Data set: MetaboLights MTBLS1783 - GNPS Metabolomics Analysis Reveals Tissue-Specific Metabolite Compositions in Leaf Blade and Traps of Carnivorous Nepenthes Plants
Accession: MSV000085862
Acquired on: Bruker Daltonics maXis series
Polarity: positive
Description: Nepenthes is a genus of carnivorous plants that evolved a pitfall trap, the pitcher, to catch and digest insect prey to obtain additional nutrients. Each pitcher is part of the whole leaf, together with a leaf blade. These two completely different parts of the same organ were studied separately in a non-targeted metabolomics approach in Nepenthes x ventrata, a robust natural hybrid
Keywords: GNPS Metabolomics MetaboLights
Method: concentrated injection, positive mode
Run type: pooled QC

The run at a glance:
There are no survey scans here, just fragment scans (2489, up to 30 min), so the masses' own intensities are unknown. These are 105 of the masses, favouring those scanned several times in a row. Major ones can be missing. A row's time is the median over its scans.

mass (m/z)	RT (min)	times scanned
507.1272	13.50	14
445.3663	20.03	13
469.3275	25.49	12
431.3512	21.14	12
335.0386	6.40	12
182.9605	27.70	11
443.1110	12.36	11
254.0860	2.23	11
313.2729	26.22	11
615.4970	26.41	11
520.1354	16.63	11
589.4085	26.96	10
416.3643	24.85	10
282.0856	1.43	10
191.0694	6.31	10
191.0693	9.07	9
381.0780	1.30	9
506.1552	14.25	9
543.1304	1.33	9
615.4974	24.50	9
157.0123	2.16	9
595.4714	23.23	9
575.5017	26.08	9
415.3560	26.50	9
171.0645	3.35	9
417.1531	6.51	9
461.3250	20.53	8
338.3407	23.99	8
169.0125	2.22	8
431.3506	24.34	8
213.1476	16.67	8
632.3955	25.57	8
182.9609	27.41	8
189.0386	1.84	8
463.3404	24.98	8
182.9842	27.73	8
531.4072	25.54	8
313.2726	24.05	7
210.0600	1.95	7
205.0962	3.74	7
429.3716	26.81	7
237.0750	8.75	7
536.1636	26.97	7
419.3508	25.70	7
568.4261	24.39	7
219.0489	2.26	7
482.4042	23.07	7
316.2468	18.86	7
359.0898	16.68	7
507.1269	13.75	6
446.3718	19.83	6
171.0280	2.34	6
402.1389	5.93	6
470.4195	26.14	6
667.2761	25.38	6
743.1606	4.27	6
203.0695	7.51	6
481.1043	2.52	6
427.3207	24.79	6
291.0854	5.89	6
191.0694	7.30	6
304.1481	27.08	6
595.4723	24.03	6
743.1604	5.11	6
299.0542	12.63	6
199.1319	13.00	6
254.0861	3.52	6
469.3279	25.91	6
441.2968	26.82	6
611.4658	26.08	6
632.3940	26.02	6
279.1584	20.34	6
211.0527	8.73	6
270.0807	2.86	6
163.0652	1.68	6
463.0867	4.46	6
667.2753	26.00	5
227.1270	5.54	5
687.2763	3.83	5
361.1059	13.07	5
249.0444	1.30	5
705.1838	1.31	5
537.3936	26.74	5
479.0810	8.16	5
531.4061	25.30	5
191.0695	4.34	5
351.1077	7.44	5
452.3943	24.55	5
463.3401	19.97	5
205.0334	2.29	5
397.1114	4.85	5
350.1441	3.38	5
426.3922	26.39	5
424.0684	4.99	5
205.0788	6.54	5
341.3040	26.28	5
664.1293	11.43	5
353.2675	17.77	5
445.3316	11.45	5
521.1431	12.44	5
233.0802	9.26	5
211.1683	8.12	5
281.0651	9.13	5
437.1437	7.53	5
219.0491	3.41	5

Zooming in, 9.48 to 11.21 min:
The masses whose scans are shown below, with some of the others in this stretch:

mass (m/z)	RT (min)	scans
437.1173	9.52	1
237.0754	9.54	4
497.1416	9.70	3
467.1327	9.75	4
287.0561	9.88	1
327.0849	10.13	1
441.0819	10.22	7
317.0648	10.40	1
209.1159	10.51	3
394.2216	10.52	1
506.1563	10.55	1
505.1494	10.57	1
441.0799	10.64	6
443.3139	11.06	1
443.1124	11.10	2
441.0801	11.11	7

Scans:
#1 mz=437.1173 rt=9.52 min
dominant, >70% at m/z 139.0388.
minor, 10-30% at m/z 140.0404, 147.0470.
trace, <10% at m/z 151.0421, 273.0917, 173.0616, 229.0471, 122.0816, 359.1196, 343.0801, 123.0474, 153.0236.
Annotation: Tentative composition C22H22NaO8+. This scan alone may not settle the call. Confidence 0.82.
Peaks: 139.0388 C7H7O3+ | 229.0471 C11H10NaO4+ | 273.0917 C19H13O2+ | 343.0801 C18H15O7+ (loss of C4H7NaO)

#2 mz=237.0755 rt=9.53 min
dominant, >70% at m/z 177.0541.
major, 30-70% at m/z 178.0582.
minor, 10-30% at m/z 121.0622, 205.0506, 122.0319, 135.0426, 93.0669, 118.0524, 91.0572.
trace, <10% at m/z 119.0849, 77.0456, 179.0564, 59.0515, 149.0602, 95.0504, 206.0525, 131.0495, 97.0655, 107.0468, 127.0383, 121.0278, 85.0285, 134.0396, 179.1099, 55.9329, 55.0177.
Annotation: Tentative composition C12H13O5+.

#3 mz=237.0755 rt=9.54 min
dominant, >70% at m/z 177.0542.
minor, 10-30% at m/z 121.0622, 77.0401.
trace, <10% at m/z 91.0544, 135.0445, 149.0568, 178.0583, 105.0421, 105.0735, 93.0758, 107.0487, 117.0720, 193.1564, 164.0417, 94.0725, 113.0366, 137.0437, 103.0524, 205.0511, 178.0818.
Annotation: Likely formula C12H12O5 ([M+H]+, ion C12H13O5+). This scan alone may not settle the call. Confidence 0.91.
Peaks: 91.0544 C7H7+ | 107.0487 C7H7O+ | 135.0445 C8H7O2+ | 137.0437 C4H9O5+ | 177.0542 C10H9O3+ (loss of C2H4O2)

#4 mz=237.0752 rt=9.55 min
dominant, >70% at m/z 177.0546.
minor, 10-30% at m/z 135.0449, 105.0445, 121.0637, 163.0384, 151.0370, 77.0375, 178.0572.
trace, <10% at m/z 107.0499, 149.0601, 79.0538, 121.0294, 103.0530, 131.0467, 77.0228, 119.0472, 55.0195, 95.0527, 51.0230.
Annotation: Likely formula C12H12O5 ([M+H]+, ion C12H13O5+). This scan alone may not settle the call. Confidence 0.91.
Peaks: 51.0230 C4H3+ | 77.0228 C2H5O3+ | 79.0538 C6H7+ | 107.0499 C7H7O+ | 121.0637 C8H9O+ | 135.0449 C8H7O2+ | 149.0601 C9H9O2+ (loss of C3H4O3) | 163.0384 C9H7O3+ (loss of C3H6O2) | 177.0546 C10H9O3+ (loss of C2H4O2)

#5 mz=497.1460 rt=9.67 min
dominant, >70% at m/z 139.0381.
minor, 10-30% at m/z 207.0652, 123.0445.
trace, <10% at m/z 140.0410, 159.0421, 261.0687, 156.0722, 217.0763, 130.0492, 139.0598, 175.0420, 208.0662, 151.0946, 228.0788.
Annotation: Low-mass fragments fit 130.0492 C5H8NO3+, 123.0445 C7H7O2+.

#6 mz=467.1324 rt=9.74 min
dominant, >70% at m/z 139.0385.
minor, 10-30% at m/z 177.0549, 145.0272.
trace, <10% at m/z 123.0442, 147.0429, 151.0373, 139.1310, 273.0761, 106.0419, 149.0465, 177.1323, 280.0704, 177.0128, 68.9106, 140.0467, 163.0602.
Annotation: [M+H]+ of C25H22O9, probably COc1cc(C=CC(=O)OC2Cc3c(O)cc(O)cc3OC2c2ccc(O)c(O)c2)ccc1O. Confidence 0.73.
Peaks: 123.0442 C7H7O2+ (piece *c1ccc(O)c(OC)c1) | 139.0385 C7H7O3+ | 147.0429 C9H7O2+ coumaroyl acylium | 163.0602 C6H11O5+ | 177.0549 C10H9O3+ feruloyl acylium | 273.0761 C15H13O5+ (piece *C1Cc2c(O)cc(O)cc2OC1c1ccc(O)c(O)c1)
Structure candidates for C25H22O9 [M+H]+, most likely first: COc1cc(C=CC(=O)OC2Cc3c(O)cc(O)cc3OC2c2ccc(O)c(O)c2)ccc1O, p=73% | something else, p=27%

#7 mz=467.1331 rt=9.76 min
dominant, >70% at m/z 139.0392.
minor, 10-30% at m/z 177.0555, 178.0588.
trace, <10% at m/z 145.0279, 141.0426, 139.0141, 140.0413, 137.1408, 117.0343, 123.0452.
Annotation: Tentative composition C25H23O9+. This scan alone may not settle the call. Confidence 0.79.
Peaks: 117.0343 C8H5O+ | 139.0392 C7H7O3+ | 145.0279 C9H5O2+

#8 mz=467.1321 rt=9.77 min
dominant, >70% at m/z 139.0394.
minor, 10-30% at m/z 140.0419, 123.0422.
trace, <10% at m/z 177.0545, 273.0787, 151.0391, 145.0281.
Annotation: [M+H]+ of C25H22O9, probably COc1cc(C=CC(=O)OC2Cc3c(O)cc(O)cc3OC2c2ccc(O)c(O)c2)ccc1O. Confidence 0.74.
Peaks: 139.0394 C7H7O3+ | 145.0281 C9H5O2+ | 151.0391 C8H7O3+ | 177.0545 C10H9O3+ feruloyl acylium
Structure candidates for C25H22O9 [M+H]+, most likely first: COc1cc(C=CC(=O)OC2Cc3c(O)cc(O)cc3OC2c2ccc(O)c(O)c2)ccc1O, p=74% | something else, p=26%

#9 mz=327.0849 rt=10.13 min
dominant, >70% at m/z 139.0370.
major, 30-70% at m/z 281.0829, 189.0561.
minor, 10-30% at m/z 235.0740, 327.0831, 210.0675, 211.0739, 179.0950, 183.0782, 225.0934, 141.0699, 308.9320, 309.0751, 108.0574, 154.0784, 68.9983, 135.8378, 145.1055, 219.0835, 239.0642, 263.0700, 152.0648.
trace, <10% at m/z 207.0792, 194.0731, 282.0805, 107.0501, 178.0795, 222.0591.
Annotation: The ion is C18H15O6+.

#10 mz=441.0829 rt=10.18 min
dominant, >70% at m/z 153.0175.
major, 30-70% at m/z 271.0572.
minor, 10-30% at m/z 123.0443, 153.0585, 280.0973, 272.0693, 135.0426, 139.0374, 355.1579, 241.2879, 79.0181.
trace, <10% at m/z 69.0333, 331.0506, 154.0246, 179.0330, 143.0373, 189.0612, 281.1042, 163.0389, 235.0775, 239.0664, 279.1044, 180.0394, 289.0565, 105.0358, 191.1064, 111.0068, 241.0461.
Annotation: Low-mass fragments fit 123.0443 C7H7O2+, 111.0068 C5H3O3+, 79.0181 C5H3O+, 69.0333 C4H5O+.

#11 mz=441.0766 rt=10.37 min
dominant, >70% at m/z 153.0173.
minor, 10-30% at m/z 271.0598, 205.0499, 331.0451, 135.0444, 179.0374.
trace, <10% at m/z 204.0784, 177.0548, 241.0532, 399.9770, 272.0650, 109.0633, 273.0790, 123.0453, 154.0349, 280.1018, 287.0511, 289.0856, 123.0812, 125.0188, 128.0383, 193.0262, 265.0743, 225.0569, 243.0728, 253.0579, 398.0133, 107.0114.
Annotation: Tentative composition C20H18NaO10+. This scan alone may not settle the call. Confidence 0.73.
Peaks: 123.0812 C8H11O+ | 135.0444 C8H7O2+ | 153.0173 C7H5O4+ | 177.0548 C10H9O3+ | 193.0262 C11H6NaO2+ | 205.0499 C11H9O4+ | 271.0598 C15H11O5+ | 287.0511 C13H12NaO6+ | 289.0856 C19H13O3+ | 331.0451 C16H11O8+

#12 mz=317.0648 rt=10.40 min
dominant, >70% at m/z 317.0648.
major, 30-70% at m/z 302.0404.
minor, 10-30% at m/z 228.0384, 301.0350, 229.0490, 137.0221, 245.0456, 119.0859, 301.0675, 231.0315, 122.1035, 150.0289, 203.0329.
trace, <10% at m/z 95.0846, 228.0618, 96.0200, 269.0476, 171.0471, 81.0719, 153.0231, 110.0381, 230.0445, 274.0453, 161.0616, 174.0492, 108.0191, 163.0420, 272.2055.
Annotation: The ion is C16H13O7+.

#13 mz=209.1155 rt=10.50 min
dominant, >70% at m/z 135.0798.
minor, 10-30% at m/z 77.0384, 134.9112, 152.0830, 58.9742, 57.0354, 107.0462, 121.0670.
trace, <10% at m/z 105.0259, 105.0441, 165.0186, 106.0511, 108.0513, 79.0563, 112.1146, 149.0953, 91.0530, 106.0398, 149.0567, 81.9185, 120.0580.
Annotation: Likely formula C12H16O3 ([M+H]+, ion C12H17O3+). This scan alone may not settle the call. Confidence 0.78.
Peaks: 77.0384 C6H5+ | 135.0798 C9H11O+ (loss of C3H6O2) | 149.0953 C10H13O+ (loss of C2H4O2) | 152.0830 C9H12O2+•

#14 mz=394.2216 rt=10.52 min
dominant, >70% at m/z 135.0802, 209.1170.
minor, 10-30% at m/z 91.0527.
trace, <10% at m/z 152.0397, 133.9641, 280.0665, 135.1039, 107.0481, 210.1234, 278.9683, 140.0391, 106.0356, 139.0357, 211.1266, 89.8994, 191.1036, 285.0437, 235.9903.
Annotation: [M+NH4]+ of C21H28O6, probably Bisphenol A bis(2,3-dihydroxypropyl) ether, CC(C)(c1ccc(OCC(O)CO)cc1)c1ccc(OCC(O)CO)cc1. This scan alone may not settle the call. Confidence 0.78.
Peaks: 107.0481 C7H7O+ | 135.0802 C9H11O+ | 209.1170 C12H17O3+ (piece *C(C)(C)c1ccc(OCC(O)CO)cc1)
Structure candidates for C21H28O6 [M+NH4]+, most likely first: Bisphenol A bis(2,3-dihydroxypropyl) ether, CC(C)(c1ccc(OCC(O)CO)cc1)c1ccc(OCC(O)CO)cc1, p=78% | something else, p=22%

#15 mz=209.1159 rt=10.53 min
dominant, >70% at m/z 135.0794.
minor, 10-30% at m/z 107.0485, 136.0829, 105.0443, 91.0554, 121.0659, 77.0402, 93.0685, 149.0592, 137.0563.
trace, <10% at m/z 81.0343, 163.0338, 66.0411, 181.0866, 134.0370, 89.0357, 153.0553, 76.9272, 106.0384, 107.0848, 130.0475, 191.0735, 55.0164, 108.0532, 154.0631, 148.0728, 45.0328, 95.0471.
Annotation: Tentative composition C12H17O3+. Confidence 0.57.
Peaks: 45.0328 C2H5O+ | 81.0343 C5H5O+ | 107.0485 C7H7O+ | 107.0848 C8H11+ | 135.0794 C9H11O+ (loss of C3H6O2) | 149.0592 C9H9O2+ (loss of C3H8O) | 153.0553 C8H9O3+ (loss of C4H8) | 181.0866 C10H13O3+ (loss of C2H4)

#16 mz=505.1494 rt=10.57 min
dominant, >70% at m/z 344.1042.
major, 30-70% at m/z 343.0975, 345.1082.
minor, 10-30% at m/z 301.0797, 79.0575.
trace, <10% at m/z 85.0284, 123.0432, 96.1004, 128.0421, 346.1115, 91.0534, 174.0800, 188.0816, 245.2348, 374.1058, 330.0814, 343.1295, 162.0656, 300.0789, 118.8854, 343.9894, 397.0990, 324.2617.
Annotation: Losses from the precursor: C6H10O5 to 343.0975. Low-mass fragments fit 91.0534 C7H7+, 85.0284 C4H5O2+. Tentative formulas, best first: C24H24F3N4O3S+ 0.22.

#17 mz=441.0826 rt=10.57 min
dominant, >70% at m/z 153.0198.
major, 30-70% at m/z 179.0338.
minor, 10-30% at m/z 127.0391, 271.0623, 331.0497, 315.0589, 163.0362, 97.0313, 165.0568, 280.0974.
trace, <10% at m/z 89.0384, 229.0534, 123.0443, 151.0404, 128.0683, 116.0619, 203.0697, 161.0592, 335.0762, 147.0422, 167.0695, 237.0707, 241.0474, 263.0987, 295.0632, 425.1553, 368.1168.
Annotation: Low-mass fragments fit 127.0391 C6H7O3+, 123.0443 C7H7O2+, 89.0384 C7H5+.

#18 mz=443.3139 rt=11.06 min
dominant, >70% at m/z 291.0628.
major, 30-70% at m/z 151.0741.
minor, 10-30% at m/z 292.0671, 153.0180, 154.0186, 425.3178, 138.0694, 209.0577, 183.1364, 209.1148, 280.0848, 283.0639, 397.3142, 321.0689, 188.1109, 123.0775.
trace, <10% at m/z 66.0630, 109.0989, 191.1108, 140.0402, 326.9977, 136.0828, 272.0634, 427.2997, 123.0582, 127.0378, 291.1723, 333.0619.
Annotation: Tentative composition C28H43O4+. This scan alone may not settle the call. Much of the strong signal is not assigned to this ion.

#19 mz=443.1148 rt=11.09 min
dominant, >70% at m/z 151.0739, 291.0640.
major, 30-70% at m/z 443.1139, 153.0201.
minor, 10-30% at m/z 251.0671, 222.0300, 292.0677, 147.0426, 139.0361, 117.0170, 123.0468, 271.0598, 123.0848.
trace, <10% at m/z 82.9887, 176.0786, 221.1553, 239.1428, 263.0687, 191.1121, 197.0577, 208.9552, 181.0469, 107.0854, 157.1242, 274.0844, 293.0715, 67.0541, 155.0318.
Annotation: Low-mass fragments fit 107.0854 C8H11+, 67.0541 C5H7+.

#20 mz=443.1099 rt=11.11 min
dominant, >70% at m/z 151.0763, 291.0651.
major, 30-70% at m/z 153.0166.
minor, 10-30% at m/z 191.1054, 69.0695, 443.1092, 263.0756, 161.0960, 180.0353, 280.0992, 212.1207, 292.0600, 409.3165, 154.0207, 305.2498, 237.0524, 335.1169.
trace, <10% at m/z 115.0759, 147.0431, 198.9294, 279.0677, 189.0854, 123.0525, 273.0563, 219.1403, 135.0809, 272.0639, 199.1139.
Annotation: Low-mass fragments fit 135.0809 C9H11O+, 115.0759 C6H11O2+, 69.0695 C5H9+.

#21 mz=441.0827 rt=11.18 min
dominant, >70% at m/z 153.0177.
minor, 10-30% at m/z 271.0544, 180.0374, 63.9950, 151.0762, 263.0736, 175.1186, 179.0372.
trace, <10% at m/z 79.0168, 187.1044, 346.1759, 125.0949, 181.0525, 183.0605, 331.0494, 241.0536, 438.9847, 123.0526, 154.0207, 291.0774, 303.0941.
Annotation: Tentative composition C18H14ClF4N6O+. Much of the strong signal is not assigned to this ion.

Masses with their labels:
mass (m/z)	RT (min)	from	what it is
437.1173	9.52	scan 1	tentatively C22H22NaO8+
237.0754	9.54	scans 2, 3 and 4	probably C12H12O5 [M+H]+
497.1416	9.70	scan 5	unknown
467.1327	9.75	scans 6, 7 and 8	likely COc1cc(C=CC(=O)OC2Cc3c(O)cc(O)cc3OC2c2ccc(O)c(O)c2)ccc1O, C25H22O9 [M+H]+
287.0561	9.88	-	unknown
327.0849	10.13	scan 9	probably C18H15O6+
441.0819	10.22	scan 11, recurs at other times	tentatively C20H18NaO10+ (perhaps background, or a peak's tail)
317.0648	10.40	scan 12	probably C16H13O7+
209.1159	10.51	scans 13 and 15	probably C12H16O3 [M+H]+
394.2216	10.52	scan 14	likely Bisphenol A bis(2,3-dihydroxypropyl) ether, C21H28O6 [M+NH4]+, usually a lab contaminant
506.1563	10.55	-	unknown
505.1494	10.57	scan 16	unknown
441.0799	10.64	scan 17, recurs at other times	unknown (perhaps background, or a peak's tail)
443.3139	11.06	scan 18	tentatively C28H43O4+ (the spectrum may be mixed)
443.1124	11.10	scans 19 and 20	unknown
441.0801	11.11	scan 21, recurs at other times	tentatively C18H14ClF4N6O+ (the spectrum may be mixed) (perhaps background, or a peak's tail)